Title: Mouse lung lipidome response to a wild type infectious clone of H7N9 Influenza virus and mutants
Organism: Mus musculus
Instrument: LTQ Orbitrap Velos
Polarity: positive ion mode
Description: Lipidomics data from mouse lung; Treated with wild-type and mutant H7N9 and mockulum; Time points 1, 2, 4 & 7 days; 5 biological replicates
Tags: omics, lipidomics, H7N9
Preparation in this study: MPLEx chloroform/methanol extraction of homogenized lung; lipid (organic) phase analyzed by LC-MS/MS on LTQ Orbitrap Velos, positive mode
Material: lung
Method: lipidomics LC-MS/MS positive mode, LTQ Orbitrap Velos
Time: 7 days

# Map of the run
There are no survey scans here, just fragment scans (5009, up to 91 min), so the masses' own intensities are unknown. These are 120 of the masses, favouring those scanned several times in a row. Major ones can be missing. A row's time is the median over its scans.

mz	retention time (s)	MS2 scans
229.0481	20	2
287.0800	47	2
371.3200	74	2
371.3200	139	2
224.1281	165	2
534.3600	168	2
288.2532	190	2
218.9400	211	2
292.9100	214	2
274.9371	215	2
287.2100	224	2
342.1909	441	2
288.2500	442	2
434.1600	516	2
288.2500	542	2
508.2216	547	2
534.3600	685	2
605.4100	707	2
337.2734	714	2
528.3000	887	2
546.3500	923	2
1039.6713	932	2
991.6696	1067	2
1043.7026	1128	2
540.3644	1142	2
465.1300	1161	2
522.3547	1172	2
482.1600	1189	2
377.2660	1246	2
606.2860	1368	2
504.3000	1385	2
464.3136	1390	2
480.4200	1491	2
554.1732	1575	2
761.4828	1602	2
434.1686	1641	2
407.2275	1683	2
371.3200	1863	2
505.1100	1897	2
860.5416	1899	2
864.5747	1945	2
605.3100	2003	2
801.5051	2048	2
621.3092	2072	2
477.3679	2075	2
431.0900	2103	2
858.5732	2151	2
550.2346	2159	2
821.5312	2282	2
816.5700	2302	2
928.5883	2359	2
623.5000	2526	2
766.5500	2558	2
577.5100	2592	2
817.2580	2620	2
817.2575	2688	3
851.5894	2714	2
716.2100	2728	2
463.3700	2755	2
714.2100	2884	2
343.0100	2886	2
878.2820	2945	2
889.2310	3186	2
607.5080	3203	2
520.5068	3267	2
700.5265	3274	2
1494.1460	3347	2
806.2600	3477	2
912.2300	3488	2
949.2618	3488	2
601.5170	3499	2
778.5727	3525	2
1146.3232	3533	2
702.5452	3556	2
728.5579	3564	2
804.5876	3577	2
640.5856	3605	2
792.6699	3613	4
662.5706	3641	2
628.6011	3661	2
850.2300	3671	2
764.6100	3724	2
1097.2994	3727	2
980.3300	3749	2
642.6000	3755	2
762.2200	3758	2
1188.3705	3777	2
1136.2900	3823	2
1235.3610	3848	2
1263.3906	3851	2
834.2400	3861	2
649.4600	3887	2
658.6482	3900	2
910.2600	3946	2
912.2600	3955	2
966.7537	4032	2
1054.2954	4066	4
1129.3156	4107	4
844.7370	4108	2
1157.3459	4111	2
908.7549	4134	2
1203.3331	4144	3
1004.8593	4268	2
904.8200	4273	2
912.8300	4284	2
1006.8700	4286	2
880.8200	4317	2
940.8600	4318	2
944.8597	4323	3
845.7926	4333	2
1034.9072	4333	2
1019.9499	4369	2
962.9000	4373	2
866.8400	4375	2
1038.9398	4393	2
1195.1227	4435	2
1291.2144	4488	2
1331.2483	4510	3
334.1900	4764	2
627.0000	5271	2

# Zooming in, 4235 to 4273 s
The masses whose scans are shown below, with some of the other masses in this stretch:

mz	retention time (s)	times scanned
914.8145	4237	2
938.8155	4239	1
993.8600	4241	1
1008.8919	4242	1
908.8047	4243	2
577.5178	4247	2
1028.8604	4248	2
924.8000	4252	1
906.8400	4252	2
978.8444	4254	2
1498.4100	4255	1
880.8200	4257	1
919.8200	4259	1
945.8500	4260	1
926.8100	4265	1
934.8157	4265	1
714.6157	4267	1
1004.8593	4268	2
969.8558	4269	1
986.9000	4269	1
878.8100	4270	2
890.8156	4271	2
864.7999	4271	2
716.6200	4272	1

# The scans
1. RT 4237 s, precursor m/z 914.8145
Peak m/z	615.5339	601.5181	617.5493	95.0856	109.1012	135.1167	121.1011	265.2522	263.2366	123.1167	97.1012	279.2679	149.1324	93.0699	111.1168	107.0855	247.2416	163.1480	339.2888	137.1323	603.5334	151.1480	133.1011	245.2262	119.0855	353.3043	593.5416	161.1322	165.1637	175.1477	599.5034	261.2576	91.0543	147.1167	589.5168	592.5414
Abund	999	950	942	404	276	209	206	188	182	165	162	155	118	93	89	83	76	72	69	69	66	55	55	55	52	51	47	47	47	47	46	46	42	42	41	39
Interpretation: Lipid: TG 55:4 (C58H104O6, [M+NH4]+).
Annotated peaks: 617.5493: C40H73O4+; 615.5339: C40H71O4+; 603.5334: C39H71O4+; 601.5181: C39H69O4+; 599.5034: C39H67O4+; 589.5168: C38H69O4+; 353.3043: C22H41O3+; 339.2888: C21H39O3+; 279.2679: C19H35O+; 265.2522: C18H33O+; 263.2366: C18H31O+; 261.2576: C19H33+; 247.2416: C18H31+; 245.2262: C18H29+; 175.1477: C13H19+; 165.1637: C12H21+; 163.1480: C12H19+; 161.1322: C12H17+; 151.1480: C11H19+; 149.1324: C11H17+; 147.1167: C11H15+; 137.1323: C10H17+; 135.1167: C10H15+; 133.1011: C10H13+; 123.1167: C9H15+; 121.1011: C9H13+; 119.0855: C9H11+; 111.1168: C8H15+; 109.1012: C8H13+; 107.0855: C8H11+; 97.1012: C7H13+; 95.0856: C7H11+; 93.0699: C7H9+; 91.0543: C7H7+

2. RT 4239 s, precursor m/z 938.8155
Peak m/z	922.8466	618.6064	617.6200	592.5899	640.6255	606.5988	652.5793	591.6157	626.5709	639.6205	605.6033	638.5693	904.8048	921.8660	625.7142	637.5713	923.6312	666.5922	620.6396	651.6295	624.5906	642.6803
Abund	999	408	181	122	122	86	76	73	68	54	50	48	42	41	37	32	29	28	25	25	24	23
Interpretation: Ion formula probably C60H108NO6+. Some main peaks are unassigned, so the spectrum may be mixed.

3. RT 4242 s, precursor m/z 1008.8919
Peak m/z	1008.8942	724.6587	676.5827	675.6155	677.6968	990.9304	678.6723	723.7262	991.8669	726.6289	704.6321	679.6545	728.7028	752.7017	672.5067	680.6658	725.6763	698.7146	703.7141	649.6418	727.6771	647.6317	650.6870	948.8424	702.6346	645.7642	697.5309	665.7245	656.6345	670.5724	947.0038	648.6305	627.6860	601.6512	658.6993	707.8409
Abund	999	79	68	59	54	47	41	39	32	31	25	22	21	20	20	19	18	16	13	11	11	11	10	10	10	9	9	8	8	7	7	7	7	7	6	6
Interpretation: Ion formula probably C65H118NO6+. Class: Glycerolipids.
Annotated peaks: 1008.8942: C65H118NO6+ precursor; 991.8669: C65H115O6+ (NH3 lost); 752.7017: C51H92O3+•; 728.7028: C49H92O3+•; 724.6587: C48H86NO3+; 723.7262: C50H93NO+•; 704.6321: C48H82NO2+; 703.7141: C51H91+; 698.7146: C48H92NO+; 677.6968: C49H89+; 675.6155: C43H81NO4+•; 656.6345: C44H82NO2+; 648.6305: C42H82NO3+; 647.6317: C43H83O3+

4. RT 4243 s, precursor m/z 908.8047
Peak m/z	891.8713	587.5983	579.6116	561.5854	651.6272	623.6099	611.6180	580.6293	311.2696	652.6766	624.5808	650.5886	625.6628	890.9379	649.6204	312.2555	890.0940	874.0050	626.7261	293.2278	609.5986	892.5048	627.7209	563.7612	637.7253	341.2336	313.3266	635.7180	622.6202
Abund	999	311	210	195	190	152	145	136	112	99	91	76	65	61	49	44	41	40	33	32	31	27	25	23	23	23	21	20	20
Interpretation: Ion formula probably C59H106NO5+. This ion alone may not settle the call.

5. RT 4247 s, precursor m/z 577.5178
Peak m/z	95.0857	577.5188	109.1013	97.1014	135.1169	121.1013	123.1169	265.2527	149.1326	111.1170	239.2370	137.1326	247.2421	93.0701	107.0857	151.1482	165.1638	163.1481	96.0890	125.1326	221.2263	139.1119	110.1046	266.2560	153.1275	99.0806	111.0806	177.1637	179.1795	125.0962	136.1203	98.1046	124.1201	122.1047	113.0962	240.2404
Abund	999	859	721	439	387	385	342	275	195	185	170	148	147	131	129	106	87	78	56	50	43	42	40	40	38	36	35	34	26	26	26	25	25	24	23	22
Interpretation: The ion is C37H69O4+. Class: Glycerolipids.
Annotated peaks: 577.5188: C37H69O4+ precursor; 265.2527: C18H33O+; 247.2421: C18H31+; 239.2370: C16H31O+; 221.2263: C16H29+; 165.1638: C12H21+; 163.1481: C12H19+; 151.1482: C11H19+; 149.1326: C11H17+; 139.1119: C9H15O+; 137.1326: C10H17+; 135.1169: C10H15+; 125.1326: C9H17+; 123.1169: C9H15+; 121.1013: C9H13+; 111.1170: C8H15+; 109.1013: C8H13+; 107.0857: C8H11+; 97.1014: C7H13+; 95.0857: C7H11+; 93.0701: C7H9+

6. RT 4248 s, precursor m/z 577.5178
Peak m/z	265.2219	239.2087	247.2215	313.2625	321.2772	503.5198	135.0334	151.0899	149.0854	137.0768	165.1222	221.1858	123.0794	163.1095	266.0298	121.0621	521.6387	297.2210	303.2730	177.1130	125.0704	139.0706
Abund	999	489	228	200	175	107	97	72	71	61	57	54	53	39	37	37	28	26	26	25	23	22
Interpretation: The ion is C37H69O4+. This scan alone may not settle the call. Some main peaks are unassigned, so the spectrum may be mixed.

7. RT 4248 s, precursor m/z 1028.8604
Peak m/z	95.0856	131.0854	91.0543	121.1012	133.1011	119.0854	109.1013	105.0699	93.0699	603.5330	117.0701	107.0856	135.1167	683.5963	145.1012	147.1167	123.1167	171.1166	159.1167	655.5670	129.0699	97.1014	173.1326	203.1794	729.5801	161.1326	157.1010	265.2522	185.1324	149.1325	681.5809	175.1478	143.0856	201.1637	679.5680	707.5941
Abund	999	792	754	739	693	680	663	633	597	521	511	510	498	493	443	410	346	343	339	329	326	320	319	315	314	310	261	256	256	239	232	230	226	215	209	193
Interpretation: Ion formula probably C67H114NO6+.
Annotated peaks: 729.5801: C49H77O4+; 707.5941: C47H79O4+; 683.5963: C45H79O4+; 681.5809: C45H77O4+; 679.5680: C45H75O4+; 655.5670: C43H75O4+; 603.5330: C39H71O4+; 265.2522: C18H33O+; 203.1794: C15H23+; 201.1637: C15H21+; 185.1324: C14H17+; 175.1478: C13H19+; 173.1326: C13H17+; 171.1166: C13H15+; 161.1326: C12H17+; 159.1167: C12H15+; 157.1010: C12H13+; 149.1325: C11H17+; 147.1167: C11H15+; 145.1012: C11H13+; 143.0856: C11H11+; 135.1167: C10H15+; 133.1011: C10H13+; 131.0854: C10H11+; 129.0699: C10H9+; 123.1167: C9H15+; 121.1012: C9H13+; 119.0854: C9H11+; 117.0701: C9H9+; 109.1013: C8H13+; 107.0856: C8H11+; 105.0699: C8H9+; 97.1014: C7H13+; 95.0856: C7H11+; 93.0699: C7H9+; 91.0543: C7H7+

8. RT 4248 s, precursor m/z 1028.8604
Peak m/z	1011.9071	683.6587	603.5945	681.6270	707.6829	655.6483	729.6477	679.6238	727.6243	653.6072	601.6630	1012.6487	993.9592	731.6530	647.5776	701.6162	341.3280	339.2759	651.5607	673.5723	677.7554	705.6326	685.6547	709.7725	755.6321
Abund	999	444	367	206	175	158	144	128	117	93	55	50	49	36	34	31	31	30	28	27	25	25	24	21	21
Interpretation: Ion formula probably C67H114NO6+. Class: Glycerolipids.
Annotated peaks: 727.6243: C47H83O5+; 683.6587: C46H85NO2+•; 679.6238: C43H83O5+; 653.6072: C41H81O5+; 601.6630: C43H85+

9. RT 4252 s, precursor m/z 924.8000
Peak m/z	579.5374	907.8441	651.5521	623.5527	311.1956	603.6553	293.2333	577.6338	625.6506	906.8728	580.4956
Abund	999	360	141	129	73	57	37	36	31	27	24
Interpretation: The ion is C59H106NO6+.

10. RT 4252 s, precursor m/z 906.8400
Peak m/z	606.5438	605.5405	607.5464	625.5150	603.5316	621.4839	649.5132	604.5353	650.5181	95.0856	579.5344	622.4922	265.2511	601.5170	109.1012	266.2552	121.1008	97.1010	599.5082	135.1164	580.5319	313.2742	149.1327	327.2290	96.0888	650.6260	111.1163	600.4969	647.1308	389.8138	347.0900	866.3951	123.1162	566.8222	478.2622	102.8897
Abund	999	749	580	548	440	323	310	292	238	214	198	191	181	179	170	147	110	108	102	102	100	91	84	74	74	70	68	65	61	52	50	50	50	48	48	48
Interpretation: Ion formula probably C57H110NO6+. What was isolated is the M+2 isotope of that ion.

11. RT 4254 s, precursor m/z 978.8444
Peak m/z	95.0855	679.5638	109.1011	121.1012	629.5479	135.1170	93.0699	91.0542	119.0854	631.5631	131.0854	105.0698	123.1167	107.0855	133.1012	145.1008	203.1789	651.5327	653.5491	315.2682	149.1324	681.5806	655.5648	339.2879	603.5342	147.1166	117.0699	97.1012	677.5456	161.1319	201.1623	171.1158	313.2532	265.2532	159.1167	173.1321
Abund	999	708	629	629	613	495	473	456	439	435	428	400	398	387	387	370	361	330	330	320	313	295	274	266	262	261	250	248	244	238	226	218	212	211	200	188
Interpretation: [M+NH4]+ of TG 60:7, C63H108O6 (rule-based lipid annotation).
Annotated peaks: 681.5806: C45H77O4+; 679.5638: C45H75O4+; 655.5648: C43H75O4+; 653.5491: C43H73O4+; 651.5327: C43H71O4+; 631.5631: C41H75O4+; 629.5479: C41H73O4+; 603.5342: C39H71O4+; 339.2879: C21H39O3+; 315.2682: C22H35O+; 313.2532: C22H33O+; 265.2532: C18H33O+; 203.1789: C15H23+; 173.1321: C13H17+; 161.1319: C12H17+; 159.1167: C12H15+; 149.1324: C11H17+; 147.1166: C11H15+; 145.1008: C11H13+; 135.1170: C10H15+; 133.1012: C10H13+; 131.0854: C10H11+; 123.1167: C9H15+; 121.1012: C9H13+; 119.0854: C9H11+; 117.0699: C9H9+; 109.1011: C8H13+; 107.0855: C8H11+; 105.0698: C8H9+; 97.1012: C7H13+; 95.0855: C7H11+; 93.0699: C7H9+; 91.0542: C7H7+

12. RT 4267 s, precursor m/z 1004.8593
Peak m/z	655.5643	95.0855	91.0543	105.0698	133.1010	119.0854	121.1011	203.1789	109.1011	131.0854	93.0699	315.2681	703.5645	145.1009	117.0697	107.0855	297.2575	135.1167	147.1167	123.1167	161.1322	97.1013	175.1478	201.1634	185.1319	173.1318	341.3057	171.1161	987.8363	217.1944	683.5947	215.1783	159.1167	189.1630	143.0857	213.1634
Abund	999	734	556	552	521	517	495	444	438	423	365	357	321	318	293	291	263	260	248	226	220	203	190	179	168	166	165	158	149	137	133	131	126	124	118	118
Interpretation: Level 3: TG 62:8 | C65H110O6 | [M+NH4]+.
Annotated peaks: 987.8363: C65H111O6+ (NH3 lost); 703.5645: C47H75O4+; 683.5947: C45H79O4+; 655.5643: C43H75O4+; 341.3057: C21H41O3+; 315.2681: C22H35O+; 297.2575: C22H33+; 217.1944: C16H25+; 213.1634: C16H21+; 203.1789: C15H23+; 201.1634: C15H21+; 189.1630: C14H21+; 185.1319: C14H17+; 175.1478: C13H19+; 173.1318: C13H17+; 171.1161: C13H15+; 161.1322: C12H17+; 159.1167: C12H15+; 147.1167: C11H15+; 145.1009: C11H13+; 143.0857: C11H11+; 135.1167: C10H15+; 133.1010: C10H13+; 131.0854: C10H11+; 123.1167: C9H15+; 121.1011: C9H13+; 119.0854: C9H11+; 117.0697: C9H9+; 109.1011: C8H13+; 107.0855: C8H11+; 105.0698: C8H9+; 97.1013: C7H13+; 95.0855: C7H11+; 93.0699: C7H9+; 91.0543: C7H7+

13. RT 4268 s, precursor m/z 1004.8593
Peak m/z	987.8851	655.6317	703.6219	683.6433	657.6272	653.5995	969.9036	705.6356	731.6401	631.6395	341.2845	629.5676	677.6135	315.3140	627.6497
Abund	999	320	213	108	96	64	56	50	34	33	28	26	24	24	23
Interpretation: The ion is C65H114NO6+. This scan alone may not settle the call. Some main peaks are unassigned, so the spectrum may be mixed.

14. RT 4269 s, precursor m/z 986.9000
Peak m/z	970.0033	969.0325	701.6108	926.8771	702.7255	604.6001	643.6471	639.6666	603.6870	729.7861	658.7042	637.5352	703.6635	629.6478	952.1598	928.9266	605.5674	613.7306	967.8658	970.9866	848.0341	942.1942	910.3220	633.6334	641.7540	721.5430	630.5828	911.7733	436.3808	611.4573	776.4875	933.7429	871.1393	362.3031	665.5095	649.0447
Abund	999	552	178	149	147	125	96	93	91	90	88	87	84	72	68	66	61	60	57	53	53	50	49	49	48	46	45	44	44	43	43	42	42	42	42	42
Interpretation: Ion formula probably C63H118NO6+. What was isolated is the M+2 isotope of that ion.

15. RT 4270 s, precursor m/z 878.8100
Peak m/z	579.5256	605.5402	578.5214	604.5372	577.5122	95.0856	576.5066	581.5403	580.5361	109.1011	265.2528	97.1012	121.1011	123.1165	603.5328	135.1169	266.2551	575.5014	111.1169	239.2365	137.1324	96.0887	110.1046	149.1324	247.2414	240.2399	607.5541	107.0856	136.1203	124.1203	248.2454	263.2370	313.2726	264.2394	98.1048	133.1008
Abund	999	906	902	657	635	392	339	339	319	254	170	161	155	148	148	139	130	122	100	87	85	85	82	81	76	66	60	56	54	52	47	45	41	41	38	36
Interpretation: Ion formula probably C55H106NO6+. What was isolated is the M+2 isotope of that ion.

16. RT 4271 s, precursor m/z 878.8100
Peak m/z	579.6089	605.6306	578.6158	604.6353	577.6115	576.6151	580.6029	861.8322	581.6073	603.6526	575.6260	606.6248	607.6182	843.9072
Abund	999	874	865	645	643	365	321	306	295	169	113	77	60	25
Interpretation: Ion formula probably C55H106NO6+. What was isolated is the M+2 isotope of that ion.

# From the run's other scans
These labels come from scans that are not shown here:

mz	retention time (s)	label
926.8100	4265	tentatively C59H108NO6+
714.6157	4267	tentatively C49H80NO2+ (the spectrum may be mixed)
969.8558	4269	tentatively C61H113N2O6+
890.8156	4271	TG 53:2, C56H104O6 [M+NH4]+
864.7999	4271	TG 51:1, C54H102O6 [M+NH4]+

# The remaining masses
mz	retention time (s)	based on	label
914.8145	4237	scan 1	TG 55:4, C58H104O6 [M+NH4]+
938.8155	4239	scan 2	tentatively C60H108NO6+ (the spectrum may be mixed)
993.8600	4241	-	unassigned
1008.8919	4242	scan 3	tentatively C65H118NO6+
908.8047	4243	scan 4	tentatively C59H106NO5+
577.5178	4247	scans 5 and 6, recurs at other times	C37H69O4+ (perhaps background, or a peak's tail)
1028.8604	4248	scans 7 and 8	tentatively C67H114NO6+
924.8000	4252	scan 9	C59H106NO6+
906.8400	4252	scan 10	perhaps an isotope peak of C57H110NO6+
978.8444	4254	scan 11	TG 60:7, C63H108O6 [M+NH4]+
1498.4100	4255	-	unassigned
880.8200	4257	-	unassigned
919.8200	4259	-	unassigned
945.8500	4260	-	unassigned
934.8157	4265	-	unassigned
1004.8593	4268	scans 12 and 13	TG 62:8, C65H110O6 [M+NH4]+
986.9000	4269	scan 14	perhaps an isotope peak of C63H118NO6+
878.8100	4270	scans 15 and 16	perhaps an isotope peak of C55H106NO6+
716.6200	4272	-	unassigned